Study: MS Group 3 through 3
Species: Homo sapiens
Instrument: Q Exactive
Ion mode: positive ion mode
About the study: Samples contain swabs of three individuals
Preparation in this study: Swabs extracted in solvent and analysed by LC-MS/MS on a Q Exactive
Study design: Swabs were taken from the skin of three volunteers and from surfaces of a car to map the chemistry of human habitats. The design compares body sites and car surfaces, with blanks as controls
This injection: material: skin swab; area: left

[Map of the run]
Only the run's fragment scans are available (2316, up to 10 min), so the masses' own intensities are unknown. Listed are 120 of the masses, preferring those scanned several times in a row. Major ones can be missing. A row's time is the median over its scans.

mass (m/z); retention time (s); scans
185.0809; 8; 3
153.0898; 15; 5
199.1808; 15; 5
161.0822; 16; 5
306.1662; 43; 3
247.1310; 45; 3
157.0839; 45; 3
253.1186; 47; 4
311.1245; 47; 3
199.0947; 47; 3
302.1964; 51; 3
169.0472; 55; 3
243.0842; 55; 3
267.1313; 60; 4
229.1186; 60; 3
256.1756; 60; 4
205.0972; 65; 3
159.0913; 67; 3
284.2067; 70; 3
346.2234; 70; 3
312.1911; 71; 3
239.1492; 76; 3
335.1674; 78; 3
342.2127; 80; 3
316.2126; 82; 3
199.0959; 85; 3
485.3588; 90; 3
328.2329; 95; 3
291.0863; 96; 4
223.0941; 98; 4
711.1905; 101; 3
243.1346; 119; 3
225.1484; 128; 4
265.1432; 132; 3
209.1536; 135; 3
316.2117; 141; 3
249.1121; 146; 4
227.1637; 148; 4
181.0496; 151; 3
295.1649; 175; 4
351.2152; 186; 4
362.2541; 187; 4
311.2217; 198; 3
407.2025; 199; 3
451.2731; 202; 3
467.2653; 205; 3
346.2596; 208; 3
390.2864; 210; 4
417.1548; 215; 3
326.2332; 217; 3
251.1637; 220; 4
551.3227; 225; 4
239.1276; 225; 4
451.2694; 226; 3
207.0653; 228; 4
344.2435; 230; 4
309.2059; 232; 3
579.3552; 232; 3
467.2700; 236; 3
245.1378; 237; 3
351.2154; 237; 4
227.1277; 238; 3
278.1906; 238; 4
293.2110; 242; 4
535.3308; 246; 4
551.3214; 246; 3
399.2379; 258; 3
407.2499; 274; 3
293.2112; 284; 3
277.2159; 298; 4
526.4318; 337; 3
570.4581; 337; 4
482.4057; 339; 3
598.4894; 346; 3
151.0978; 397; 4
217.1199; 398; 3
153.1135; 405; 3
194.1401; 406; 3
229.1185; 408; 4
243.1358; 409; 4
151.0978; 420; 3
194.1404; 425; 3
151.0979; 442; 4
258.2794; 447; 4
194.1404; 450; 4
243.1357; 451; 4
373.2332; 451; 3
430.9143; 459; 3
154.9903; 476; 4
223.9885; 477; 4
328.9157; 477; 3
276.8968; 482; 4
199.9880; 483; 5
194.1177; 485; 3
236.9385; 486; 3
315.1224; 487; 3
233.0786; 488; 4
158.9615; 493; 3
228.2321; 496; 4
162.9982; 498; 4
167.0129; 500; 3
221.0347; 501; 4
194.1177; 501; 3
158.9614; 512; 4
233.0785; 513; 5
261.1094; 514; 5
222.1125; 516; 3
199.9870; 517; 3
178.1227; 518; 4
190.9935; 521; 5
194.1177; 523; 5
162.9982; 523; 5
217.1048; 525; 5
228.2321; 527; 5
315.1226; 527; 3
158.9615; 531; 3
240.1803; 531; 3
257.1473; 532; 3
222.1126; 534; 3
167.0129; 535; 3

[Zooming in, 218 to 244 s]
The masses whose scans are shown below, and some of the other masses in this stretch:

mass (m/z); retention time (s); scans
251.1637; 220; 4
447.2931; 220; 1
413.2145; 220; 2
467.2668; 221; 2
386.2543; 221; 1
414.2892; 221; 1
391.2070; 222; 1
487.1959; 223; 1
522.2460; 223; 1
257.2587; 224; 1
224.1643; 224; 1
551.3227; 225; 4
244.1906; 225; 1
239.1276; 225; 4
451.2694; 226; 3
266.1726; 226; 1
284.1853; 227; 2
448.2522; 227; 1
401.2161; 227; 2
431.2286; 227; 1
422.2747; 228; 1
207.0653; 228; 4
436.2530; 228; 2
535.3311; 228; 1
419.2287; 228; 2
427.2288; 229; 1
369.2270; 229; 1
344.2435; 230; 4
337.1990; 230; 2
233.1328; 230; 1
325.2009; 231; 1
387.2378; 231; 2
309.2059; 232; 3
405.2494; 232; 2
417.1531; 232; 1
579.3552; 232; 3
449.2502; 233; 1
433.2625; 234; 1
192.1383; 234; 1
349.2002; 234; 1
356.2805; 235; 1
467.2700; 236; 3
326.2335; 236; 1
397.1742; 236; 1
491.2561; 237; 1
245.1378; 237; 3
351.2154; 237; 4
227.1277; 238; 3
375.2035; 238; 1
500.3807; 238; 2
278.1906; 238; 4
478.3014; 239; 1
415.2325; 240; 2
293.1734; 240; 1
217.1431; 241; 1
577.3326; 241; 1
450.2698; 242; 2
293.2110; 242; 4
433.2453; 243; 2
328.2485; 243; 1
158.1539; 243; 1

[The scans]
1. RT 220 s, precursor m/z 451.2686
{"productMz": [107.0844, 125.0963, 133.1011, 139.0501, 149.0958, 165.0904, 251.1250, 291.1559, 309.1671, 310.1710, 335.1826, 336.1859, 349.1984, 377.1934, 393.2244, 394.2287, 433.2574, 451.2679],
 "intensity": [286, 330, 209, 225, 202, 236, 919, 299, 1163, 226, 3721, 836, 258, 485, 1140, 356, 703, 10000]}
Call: By mass alone: 139.0501 C6H7N2O2+, 133.1011 C10H13+, 125.0963 C8H13O+. Ranked ion formulas (unconfirmed): C23H40NaO7+ 0.22. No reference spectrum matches.

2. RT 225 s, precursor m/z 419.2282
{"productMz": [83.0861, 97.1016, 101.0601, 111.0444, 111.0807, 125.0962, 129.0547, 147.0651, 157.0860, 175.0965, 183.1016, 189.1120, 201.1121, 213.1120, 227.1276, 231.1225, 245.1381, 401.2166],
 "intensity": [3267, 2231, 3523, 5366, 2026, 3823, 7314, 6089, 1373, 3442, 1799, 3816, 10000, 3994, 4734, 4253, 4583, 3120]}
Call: Tentatively (AA-BD)2 linear, O=C(O)CCCCC(=O)OCCCCOC(=O)CCCCC(=O)OCCCCO or a related isomer (C20H34O9, [M+H]+).
Peak assignments:
83.0861 = C6H11+
97.1016 = C7H13+
101.0601 = C5H9O2+
111.0444 = C6H7O2+
111.0807 = C7H11O+
125.0962 = C8H13O+
129.0547 = C6H9O3+
147.0651 = C6H11O4+
157.0860 = C8H13O3+
175.0965 = C8H15O4+
183.1016 = C10H15O3+
189.1120 = C9H17O4+
201.1121 = C10H17O4+
213.1120 = C11H17O4+
227.1276 = C12H19O4+
231.1225 = C11H19O5+
245.1381 = C12H21O5+
401.2166 = C20H33O8+
Candidates for C20H34O9 [M+H]+, with the chance of each:
(AA-BD)2 linear, O=C(O)CCCCC(=O)OCCCCOC(=O)CCCCC(=O)OCCCCO (0.30)
none of these (0.70)

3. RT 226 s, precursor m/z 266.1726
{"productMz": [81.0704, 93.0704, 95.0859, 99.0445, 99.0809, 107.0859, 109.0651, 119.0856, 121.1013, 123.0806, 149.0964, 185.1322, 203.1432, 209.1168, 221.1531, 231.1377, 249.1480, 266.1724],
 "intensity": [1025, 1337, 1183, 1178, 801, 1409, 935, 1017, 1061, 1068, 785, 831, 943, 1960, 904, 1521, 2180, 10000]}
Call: The ion is C13H25NNaO3+. Another ion of the same compound would help confirm this.
Peak assignments:
81.0704 = C6H9+
93.0704 = C7H9+
95.0859 = C7H11+
99.0445 = C5H7O2+
99.0809 = C6H11O+
107.0859 = C8H11+
109.0651 = C7H9O+
119.0856 = C9H11+
121.1013 = C9H13+
149.0964 = C10H13O+
266.1724 = C13H25NNaO3+ precursor

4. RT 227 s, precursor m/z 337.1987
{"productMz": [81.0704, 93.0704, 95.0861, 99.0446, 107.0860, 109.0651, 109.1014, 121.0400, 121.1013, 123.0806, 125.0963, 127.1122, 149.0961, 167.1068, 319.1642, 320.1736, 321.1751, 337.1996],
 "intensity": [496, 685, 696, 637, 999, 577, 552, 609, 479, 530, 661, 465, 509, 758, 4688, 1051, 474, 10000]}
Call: Mass differences fit NH3 to 320.1736. By mass alone: 127.1122 C8H15O+, 125.0963 C8H13O+, 121.1013 C9H13+, 109.1014 C8H13+, 109.0651 C7H9O+, 107.0860 C8H11+, 99.0446 C5H7O2+, 95.0861 C7H11+, 93.0704 C7H9+, 81.0704 C6H9+. Ranked ion formulas (unconfirmed): C15H33N2O2S2+ 0.13. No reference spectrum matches.

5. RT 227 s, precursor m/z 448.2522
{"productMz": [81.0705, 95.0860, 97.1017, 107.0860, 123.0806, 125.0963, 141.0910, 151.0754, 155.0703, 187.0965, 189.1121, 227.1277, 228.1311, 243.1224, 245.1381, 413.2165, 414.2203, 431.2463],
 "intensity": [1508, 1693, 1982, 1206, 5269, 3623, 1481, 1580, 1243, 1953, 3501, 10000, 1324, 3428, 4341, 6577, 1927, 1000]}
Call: Ion formula probably C21H38NO9+.
Peak assignments:
81.0705 = C6H9+
95.0860 = C7H11+
97.1017 = C7H13+
107.0860 = C8H11+
125.0963 = C8H13O+
141.0910 = C8H13O2+
151.0754 = C9H11O2+
155.0703 = C8H11O3+
187.0965 = C9H15O4+
189.1121 = C9H17O4+
227.1277 = C12H19O4+
243.1224 = C12H19O5+
245.1381 = C12H21O5+
413.2165 = C21H33O8+

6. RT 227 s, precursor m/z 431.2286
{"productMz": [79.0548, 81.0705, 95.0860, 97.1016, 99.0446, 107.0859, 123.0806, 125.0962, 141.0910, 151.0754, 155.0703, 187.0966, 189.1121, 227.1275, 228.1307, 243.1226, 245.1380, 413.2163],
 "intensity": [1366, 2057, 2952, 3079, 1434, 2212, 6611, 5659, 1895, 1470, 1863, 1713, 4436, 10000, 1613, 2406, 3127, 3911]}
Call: Ion formula probably C21H35O9+.
Peak assignments:
79.0548 = C6H7+
81.0705 = C6H9+
95.0860 = C7H11+
97.1016 = C7H13+
99.0446 = C5H7O2+
107.0859 = C8H11+
125.0962 = C8H13O+
141.0910 = C8H13O2+
151.0754 = C9H11O2+
155.0703 = C8H11O3+
187.0966 = C9H15O4+
189.1121 = C9H17O4+
227.1275 = C12H19O4+
243.1226 = C12H19O5+
245.1380 = C12H21O5+
413.2163 = C21H33O8+

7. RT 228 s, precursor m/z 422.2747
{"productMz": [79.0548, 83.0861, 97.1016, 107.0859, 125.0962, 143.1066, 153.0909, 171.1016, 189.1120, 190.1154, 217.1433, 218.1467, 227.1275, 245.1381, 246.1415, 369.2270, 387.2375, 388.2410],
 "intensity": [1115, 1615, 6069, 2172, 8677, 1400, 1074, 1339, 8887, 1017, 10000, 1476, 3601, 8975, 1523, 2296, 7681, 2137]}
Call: Ion formula probably C20H40NO8+.
Peak assignments:
79.0548 = C6H7+
83.0861 = C6H11+
97.1016 = C7H13+
107.0859 = C8H11+
125.0962 = C8H13O+
143.1066 = C8H15O2+
153.0909 = C9H13O2+
171.1016 = C9H15O3+
189.1120 = C9H17O4+
217.1433 = C11H21O4+
227.1275 = C12H19O4+
245.1381 = C12H21O5+
369.2270 = C20H33O6+
387.2375 = C20H35O7+

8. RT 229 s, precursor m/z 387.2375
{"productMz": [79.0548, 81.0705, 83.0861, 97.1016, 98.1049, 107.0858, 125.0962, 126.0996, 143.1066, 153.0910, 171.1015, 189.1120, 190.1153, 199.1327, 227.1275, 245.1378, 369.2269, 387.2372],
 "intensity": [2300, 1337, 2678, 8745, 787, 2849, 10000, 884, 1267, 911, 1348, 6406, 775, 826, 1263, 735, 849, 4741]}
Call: The ion is C20H35O7+.
Peak assignments:
79.0548 = C6H7+
81.0705 = C6H9+
83.0861 = C6H11+
97.1016 = C7H13+
107.0858 = C8H11+
125.0962 = C8H13O+
143.1066 = C8H15O2+
153.0910 = C9H13O2+
171.1015 = C9H15O3+
189.1120 = C9H17O4+
199.1327 = C11H19O3+
227.1275 = C12H19O4+
245.1378 = C12H21O5+
369.2269 = C20H33O6+
387.2372 = C20H35O7+ precursor

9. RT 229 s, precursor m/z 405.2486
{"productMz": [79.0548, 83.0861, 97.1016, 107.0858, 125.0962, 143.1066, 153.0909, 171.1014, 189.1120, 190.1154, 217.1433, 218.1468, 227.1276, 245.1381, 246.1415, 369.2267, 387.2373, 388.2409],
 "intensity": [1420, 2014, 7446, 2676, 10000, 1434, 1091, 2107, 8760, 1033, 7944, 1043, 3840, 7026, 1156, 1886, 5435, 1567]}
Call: Ion formula probably C20H37O8+.
Peak assignments:
79.0548 = C6H7+
83.0861 = C6H11+
97.1016 = C7H13+
107.0858 = C8H11+
125.0962 = C8H13O+
143.1066 = C8H15O2+
153.0909 = C9H13O2+
171.1014 = C9H15O3+
189.1120 = C9H17O4+
217.1433 = C11H21O4+
227.1276 = C12H19O4+
245.1381 = C12H21O5+
369.2267 = C20H33O6+
387.2373 = C20H35O7+

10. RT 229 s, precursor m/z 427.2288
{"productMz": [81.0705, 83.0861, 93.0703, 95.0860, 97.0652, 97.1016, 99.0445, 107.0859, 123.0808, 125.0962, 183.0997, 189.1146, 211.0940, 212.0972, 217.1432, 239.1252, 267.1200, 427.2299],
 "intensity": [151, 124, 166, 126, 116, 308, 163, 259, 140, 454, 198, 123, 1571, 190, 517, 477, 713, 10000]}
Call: Ion formula probably C20H36NaO8+.
Peak assignments:
81.0705 = C6H9+
83.0861 = C6H11+
93.0703 = C7H9+
95.0860 = C7H11+
97.0652 = C6H9O+
97.1016 = C7H13+
99.0445 = C5H7O2+
107.0859 = C8H11+
125.0962 = C8H13O+
183.0997 = C8H16NaO3+
211.0940 = C9H16NaO4+
217.1432 = C11H21O4+
239.1252 = C11H20NaO4+
267.1200 = C12H20NaO5+
427.2299 = C20H36NaO8+ precursor

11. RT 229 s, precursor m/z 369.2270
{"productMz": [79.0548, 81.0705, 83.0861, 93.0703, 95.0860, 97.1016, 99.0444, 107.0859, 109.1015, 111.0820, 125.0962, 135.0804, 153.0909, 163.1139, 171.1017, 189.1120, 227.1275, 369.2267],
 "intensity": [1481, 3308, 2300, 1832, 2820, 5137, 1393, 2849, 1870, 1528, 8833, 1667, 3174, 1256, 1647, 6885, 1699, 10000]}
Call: The ion is C20H33O6+.
Peak assignments:
79.0548 = C6H7+
81.0705 = C6H9+
83.0861 = C6H11+
93.0703 = C7H9+
95.0860 = C7H11+
97.1016 = C7H13+
99.0444 = C5H7O2+
107.0859 = C8H11+
109.1015 = C8H13+
125.0962 = C8H13O+
135.0804 = C9H11O+
153.0909 = C9H13O2+
171.1017 = C9H15O3+
189.1120 = C9H17O4+
227.1275 = C12H19O4+
369.2267 = C20H33O6+ precursor

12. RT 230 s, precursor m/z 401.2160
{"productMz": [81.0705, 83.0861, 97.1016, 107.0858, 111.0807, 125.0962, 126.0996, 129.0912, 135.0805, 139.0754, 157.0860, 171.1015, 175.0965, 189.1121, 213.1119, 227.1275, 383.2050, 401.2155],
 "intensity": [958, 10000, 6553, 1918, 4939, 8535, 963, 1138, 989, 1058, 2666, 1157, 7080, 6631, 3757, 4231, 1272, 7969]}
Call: Mass differences fit H2O to 383.2050. Ranked ion formulas (unconfirmed): C20H33O8+ 0.73. The first would be C20H32O8 as [M+H]+. Under C20H33O8+: fragments: 227.1275 C12H19O4+, 213.1119 C11H17O4+, 189.1121 C9H17O4+, 175.0965 C8H15O4+, 171.1015 C9H15O3+, 157.0860 C8H13O3+, 139.0754 C8H11O2+, 135.0805 C9H11O+, 129.0912 C7H13O2+, 125.0962 C8H13O+, 111.0807 C7H11O+, 107.0858 C8H11+, 97.1016 C7H13+, 83.0861 C6H11+, 81.0705 C6H9+. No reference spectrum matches.

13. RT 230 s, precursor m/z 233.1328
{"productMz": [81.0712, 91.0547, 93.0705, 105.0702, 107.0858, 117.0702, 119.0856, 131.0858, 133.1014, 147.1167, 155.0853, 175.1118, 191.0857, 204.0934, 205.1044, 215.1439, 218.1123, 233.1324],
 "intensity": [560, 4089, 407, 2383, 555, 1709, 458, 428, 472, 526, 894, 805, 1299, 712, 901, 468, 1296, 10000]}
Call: The ion is C18H17+.
Peak assignments:
91.0547 = C7H7+
93.0705 = C7H9+
105.0702 = C8H9+
107.0858 = C8H11+
117.0702 = C9H9+
119.0856 = C9H11+
131.0858 = C10H11+
133.1014 = C10H13+
155.0853 = C12H11+
191.0857 = C15H11+
204.0934 = C16H12+•
233.1324 = C18H17+ precursor

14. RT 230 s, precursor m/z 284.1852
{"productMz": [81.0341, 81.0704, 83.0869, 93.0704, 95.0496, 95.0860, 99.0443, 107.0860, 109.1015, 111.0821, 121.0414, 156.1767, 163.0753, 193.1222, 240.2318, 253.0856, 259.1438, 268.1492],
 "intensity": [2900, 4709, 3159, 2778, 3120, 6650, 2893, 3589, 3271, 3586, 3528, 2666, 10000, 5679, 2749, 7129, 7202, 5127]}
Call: Ion formula probably C15H26NO4+. This scan alone may not settle the call.

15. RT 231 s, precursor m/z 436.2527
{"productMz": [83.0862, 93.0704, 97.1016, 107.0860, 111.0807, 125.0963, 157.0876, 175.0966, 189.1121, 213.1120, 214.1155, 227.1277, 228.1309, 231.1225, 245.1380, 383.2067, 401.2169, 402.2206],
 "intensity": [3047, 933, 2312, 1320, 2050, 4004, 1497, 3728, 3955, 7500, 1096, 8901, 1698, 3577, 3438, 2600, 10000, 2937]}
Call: Ion formula probably C20H38NO9+.
Peak assignments:
83.0862 = C6H11+
93.0704 = C7H9+
97.1016 = C7H13+
107.0860 = C8H11+
111.0807 = C7H11O+
125.0963 = C8H13O+
175.0966 = C8H15O4+
189.1121 = C9H17O4+
213.1120 = C11H17O4+
227.1277 = C12H19O4+
231.1225 = C11H19O5+
245.1380 = C12H21O5+
383.2067 = C20H31O7+
401.2169 = C20H33O8+

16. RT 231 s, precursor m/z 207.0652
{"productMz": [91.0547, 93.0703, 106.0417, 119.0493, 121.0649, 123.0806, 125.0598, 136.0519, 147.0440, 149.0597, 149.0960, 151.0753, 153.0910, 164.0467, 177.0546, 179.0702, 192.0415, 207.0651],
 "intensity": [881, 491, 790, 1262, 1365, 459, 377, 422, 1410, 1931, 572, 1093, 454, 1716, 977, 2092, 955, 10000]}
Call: The ion is C11H11O4+.
Peak assignments:
91.0547 = C7H7+
93.0703 = C7H9+
106.0417 = C7H6O+•
119.0493 = C8H7O+
121.0649 = C8H9O+
125.0598 = C7H9O2+
136.0519 = C8H8O2+•
147.0440 = C9H7O2+
149.0597 = C9H9O2+
151.0753 = C9H11O2+
164.0467 = C9H8O3+•
177.0546 = C10H9O3+
179.0702 = C10H11O3+
192.0415 = C10H8O4+•
207.0651 = C11H11O4+ precursor

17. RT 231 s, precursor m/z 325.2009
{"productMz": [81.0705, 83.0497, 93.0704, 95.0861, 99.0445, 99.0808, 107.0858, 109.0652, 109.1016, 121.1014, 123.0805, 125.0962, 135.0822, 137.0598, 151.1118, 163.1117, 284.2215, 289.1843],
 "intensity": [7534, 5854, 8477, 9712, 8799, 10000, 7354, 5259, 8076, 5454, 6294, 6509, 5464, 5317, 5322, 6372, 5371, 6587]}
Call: Likely formula C18H28O5 ([M+H]+, ion C18H29O5+).
Peak assignments:
81.0705 = C6H9+
83.0497 = C5H7O+
93.0704 = C7H9+
95.0861 = C7H11+
99.0445 = C5H7O2+
99.0808 = C6H11O+
107.0858 = C8H11+
109.0652 = C7H9O+
109.1016 = C8H13+
121.1014 = C9H13+
125.0962 = C8H13O+
137.0598 = C8H9O2+
151.1118 = C10H15O+
163.1117 = C11H15O+
Candidates for C18H28O5 [M+H]+, with the chance of each:
Hymeglusin, CC(=CC(=O)O)C=C(C)CC(C)CCCCC1OC(=O)C1CO (0.09)
CC12CC3OCCCC3OC1CC1OC3CCCOC3CC1O2 (0.05)
none of these (0.86)

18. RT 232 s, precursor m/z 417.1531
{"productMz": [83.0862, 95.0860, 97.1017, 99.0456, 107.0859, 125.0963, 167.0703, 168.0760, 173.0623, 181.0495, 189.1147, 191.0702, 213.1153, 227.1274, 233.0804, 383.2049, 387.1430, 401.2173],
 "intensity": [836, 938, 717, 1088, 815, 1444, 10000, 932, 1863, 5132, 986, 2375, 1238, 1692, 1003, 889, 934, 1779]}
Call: Ion formula probably C22H25O8+. This scan alone may not settle the call.
Peak assignments:
83.0862 = C6H11+
95.0860 = C7H11+
97.1017 = C7H13+
107.0859 = C8H11+
125.0963 = C8H13O+
167.0703 = C9H11O3+
181.0495 = C9H9O4+
191.0702 = C11H11O3+
227.1274 = C12H19O4+
233.0804 = C13H13O4+
387.1430 = C21H23O7+
Candidates, with the chance of each:
Ciwujiatone, COc1cc(C(=O)C2COC(c3cc(OC)c(O)c(OC)c3)C2CO)cc(OC)c1O as [M+H-H2O]+ (0.31)
COc1cc(C2OCC3C(c4cc(OC)c(O)c(OC)c4)OCC23)cc(C=O)c1O as [M+H]+ (0.05)
none of these (0.64)

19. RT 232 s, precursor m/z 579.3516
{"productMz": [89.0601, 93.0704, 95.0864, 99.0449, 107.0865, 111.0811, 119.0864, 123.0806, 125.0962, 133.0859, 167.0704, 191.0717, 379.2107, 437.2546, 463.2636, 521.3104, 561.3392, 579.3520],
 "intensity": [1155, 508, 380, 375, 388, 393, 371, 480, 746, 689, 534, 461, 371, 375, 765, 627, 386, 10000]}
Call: By mass alone: 125.0962 C8H13O+, 119.0864 C9H11+, 111.0811 C7H11O+, 107.0865 C8H11+, 99.0449 C5H7O2+, 95.0864 C7H11+, 93.0704 C7H9+, 89.0601 C4H9O2+. No confident formula. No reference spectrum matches.

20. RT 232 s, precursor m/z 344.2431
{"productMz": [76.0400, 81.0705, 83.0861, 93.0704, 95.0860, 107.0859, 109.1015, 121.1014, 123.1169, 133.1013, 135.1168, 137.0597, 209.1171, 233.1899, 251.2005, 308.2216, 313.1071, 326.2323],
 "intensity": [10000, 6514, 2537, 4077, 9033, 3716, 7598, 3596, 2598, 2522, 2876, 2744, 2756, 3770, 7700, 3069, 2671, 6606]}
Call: Likely formula C18H33NO5 ([M+H]+, ion C18H34NO5+). Class: Carboxylic acids and derivatives.
Peak assignments:
76.0400 = C2H6NO2+
81.0705 = C6H9+
83.0861 = C6H11+
93.0704 = C7H9+
95.0860 = C7H11+
107.0859 = C8H11+
109.1015 = C8H13+
121.1014 = C9H13+
123.1169 = C9H15+
133.1013 = C10H13+
135.1168 = C10H15+
137.0597 = C8H9O2+
233.1899 = C16H25O+
251.2005 = C16H27O2+
308.2216 = C18H30NO3+
326.2323 = C18H32NO4+
Candidates for C18H33NO5 [M+H]+, with the chance of each:
O=C(O)CNC(=O)CCCCCCCCC(=O)CCCCCCO (in silico) (0.09)
16-(carboxymethylamino)-16-oxohexadecanoic acid, O=C(O)CCCCCCCCCCCCCCC(=O)NCC(=O)O (in silico) (0.03)
none of these (0.88)

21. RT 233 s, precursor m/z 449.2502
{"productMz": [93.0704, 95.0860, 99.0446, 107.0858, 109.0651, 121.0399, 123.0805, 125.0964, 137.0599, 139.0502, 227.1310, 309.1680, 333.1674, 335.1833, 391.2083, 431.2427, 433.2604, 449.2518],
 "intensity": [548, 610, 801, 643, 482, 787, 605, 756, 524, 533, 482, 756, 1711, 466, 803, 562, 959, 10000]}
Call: Likely formula C23H38O7 ([M+Na]+, ion C23H38NaO7+).
Peak assignments:
93.0704 = C7H9+
95.0860 = C7H11+
99.0446 = C5H7O2+
107.0858 = C8H11+
109.0651 = C7H9O+
125.0964 = C8H13O+
137.0599 = C8H9O2+
309.1680 = C15H26NaO5+
333.1674 = C17H26NaO5+
335.1833 = C17H28NaO5+
391.2083 = C20H32NaO6+
431.2427 = C23H36NaO6+
449.2518 = C23H38NaO7+ precursor

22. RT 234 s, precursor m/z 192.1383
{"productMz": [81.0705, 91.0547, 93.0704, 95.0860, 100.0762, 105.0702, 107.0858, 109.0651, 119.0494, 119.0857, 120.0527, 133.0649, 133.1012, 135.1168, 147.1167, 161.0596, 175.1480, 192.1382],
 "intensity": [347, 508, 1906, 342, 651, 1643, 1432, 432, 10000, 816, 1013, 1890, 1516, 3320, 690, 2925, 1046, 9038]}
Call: The ion is C12H18NO+.
Peak assignments:
91.0547 = C7H7+
93.0704 = C7H9+
100.0762 = C5H10NO+
105.0702 = C8H9+
107.0858 = C8H11+
109.0651 = C7H9O+
119.0494 = C8H7O+
119.0857 = C9H11+
133.0649 = C9H9O+
133.1012 = C10H13+
135.1168 = C10H15+
147.1167 = C11H15+
192.1382 = C12H18NO+ precursor

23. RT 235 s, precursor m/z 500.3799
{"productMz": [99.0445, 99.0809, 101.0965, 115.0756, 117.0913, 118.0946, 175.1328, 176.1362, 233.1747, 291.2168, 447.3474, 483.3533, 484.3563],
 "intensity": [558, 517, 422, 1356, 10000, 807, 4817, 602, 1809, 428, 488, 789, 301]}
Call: Likely PPG (8), CC(O)COC(C)COC(C)COC(C)COC(C)COC(C)COC(C)COC(C)CO (C24H50O9, [M+NH4]+).
Peak assignments:
99.0445 = C5H7O2+
99.0809 = C6H11O+
101.0965 = C6H13O+
115.0756 = C6H11O2+
117.0913 = C6H13O2+
175.1328 = C9H19O3+
233.1747 = C12H25O4+
483.3533 = C24H51O9+
Candidates for C24H50O9 [M+NH4]+, with the chance of each:
PPG (8), CC(O)COC(C)COC(C)COC(C)COC(C)COC(C)COC(C)COC(C)CO (0.75)
OCCCOCCCOCCCOCCCOCCCOCCCOCCCOCCCO (0.05)
CC(O)COC(C)COC(C)COC(C)COCC(C)OCC(C)OCC(C)OCC(C)O (0.04)
none of these (0.16)

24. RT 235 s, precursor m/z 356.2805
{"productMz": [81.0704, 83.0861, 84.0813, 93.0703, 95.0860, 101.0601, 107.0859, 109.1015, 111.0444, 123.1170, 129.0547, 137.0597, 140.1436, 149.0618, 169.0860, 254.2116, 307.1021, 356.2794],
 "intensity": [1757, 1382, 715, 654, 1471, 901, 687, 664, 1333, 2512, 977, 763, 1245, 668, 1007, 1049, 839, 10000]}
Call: Likely formula C20H37NO4 ([M+H]+, ion C20H38NO4+). This scan alone may not settle the call.
Peak assignments:
81.0704 = C6H9+
83.0861 = C6H11+
84.0813 = C5H10N+
93.0703 = C7H9+
95.0860 = C7H11+
101.0601 = C5H9O2+
107.0859 = C8H11+
109.1015 = C8H13+
111.0444 = C6H7O2+
123.1170 = C9H15+
129.0547 = C6H9O3+
137.0597 = C8H9O2+
140.1436 = C9H18N+
169.0860 = C9H13O3+
254.2116 = C15H28NO2+
356.2794 = C20H38NO4+ precursor
Candidates for C20H37NO4 [M+H]+, with the chance of each:
COC(=O)CCCCCCCCC(=O)OC1CC(C)(C)NC(C)(C)C1 (in silico) (0.16)
none of these (0.84)

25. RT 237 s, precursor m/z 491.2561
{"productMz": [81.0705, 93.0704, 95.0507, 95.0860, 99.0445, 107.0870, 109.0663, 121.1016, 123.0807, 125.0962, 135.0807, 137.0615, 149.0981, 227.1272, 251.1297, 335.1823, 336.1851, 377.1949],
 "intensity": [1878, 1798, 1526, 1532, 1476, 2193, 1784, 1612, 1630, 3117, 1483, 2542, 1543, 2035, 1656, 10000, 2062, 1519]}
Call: By mass alone: 135.0807 C9H11O+, 125.0962 C8H13O+, 121.1016 C9H13+, 99.0445 C5H7O2+, 95.0860 C7H11+, 93.0704 C7H9+, 81.0705 C6H9+. No confident formula. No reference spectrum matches.

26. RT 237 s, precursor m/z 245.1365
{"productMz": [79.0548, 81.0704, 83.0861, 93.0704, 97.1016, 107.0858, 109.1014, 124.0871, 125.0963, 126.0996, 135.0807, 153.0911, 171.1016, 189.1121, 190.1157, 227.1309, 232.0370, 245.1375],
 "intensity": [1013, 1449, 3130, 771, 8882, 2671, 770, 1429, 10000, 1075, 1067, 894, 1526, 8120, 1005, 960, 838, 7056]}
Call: By mass alone: 124.0871 C6H10N3+, 109.1014 C8H13+, 107.0858 C8H11+, 93.0704 C7H9+, 83.0861 C6H11+, 81.0704 C6H9+, 79.0548 C6H7+. No confident formula. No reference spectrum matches.

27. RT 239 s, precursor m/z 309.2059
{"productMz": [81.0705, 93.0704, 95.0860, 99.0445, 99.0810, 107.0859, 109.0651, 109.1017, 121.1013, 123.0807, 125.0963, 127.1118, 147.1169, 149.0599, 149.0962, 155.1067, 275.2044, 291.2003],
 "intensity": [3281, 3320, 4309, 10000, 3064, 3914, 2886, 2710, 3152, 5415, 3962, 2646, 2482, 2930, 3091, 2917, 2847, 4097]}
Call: The ion is C18H29O4+.
Peak assignments:
81.0705 = C6H9+
93.0704 = C7H9+
95.0860 = C7H11+
99.0445 = C5H7O2+
99.0810 = C6H11O+
107.0859 = C8H11+
109.0651 = C7H9O+
109.1017 = C8H13+
121.1013 = C9H13+
125.0963 = C8H13O+
127.1118 = C8H15O+
147.1169 = C11H15+
149.0599 = C9H9O2+
149.0962 = C10H13O+
155.1067 = C9H15O2+

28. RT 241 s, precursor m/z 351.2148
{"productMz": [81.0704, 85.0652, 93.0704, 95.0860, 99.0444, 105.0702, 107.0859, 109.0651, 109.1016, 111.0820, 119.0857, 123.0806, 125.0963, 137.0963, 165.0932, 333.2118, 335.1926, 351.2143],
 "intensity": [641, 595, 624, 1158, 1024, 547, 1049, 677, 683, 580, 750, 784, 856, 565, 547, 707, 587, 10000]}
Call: The ion is C18H32NaO5+. Another ion of the same compound would help confirm this.

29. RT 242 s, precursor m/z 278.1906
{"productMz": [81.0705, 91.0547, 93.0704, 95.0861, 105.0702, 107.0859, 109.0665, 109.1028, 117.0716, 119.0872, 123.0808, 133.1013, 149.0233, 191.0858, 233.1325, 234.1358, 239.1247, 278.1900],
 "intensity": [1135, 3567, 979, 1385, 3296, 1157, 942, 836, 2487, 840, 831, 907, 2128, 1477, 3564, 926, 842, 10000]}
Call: The ion is C20H24N+.

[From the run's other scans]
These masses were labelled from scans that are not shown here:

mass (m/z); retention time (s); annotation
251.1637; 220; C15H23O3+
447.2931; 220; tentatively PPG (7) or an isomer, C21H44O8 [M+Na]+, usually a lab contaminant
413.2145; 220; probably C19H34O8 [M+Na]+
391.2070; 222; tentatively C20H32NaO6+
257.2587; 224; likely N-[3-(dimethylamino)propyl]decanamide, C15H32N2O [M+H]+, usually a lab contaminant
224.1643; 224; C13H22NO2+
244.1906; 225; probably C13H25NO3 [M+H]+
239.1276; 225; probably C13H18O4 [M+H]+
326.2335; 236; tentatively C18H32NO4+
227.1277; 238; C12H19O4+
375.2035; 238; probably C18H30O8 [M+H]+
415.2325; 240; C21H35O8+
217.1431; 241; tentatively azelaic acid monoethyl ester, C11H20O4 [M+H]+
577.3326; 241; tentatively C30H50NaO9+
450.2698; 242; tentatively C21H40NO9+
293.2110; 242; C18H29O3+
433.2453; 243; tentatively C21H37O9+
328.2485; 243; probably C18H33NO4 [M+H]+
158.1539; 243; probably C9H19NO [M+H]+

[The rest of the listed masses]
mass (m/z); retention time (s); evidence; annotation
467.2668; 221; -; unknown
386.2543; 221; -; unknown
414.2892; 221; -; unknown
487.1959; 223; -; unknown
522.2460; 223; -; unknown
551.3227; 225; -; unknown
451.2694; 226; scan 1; unknown
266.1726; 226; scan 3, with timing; probably [M+Na]+ of the molecule that gives 244.1906 (C13H25NO3)
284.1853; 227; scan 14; tentatively C15H26NO4+
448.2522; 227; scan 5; tentatively C21H38NO9+
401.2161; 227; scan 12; unknown
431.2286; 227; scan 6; tentatively C21H35O9+
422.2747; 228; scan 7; tentatively C20H40NO8+
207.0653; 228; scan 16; C11H11O4+
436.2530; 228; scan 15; tentatively C20H38NO9+
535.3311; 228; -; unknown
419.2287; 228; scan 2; tentatively (AA-BD)2 linear or an isomer, C20H34O9 [M+H]+, usually a lab contaminant
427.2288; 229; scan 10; tentatively C20H36NaO8+
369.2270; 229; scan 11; C20H33O6+
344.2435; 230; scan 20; probably C18H33NO5 [M+H]+
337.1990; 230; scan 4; unknown
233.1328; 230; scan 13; C18H17+
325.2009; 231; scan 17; probably C18H28O5 [M+H]+
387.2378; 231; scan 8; C20H35O7+
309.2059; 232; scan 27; C18H29O4+
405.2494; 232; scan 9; tentatively C20H37O8+
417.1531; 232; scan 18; tentatively C22H25O8+
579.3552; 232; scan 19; unknown
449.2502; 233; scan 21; probably C23H38O7 [M+Na]+
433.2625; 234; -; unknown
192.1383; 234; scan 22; C12H18NO+
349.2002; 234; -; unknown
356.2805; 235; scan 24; probably C20H37NO4 [M+H]+
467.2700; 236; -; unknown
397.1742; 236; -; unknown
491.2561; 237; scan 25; unknown
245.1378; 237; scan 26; unknown
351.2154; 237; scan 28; probably C18H32NaO5+
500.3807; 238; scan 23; likely PPG (8), C24H50O9 [M+NH4]+, usually a lab contaminant
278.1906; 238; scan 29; probably C20H24N+
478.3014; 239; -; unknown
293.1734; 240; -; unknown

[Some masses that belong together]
- At 225 s, 2 masses probably come from one molecule, C13H25NO3: 244.1906 [M+H]+ and 266.1726 [M+Na]+.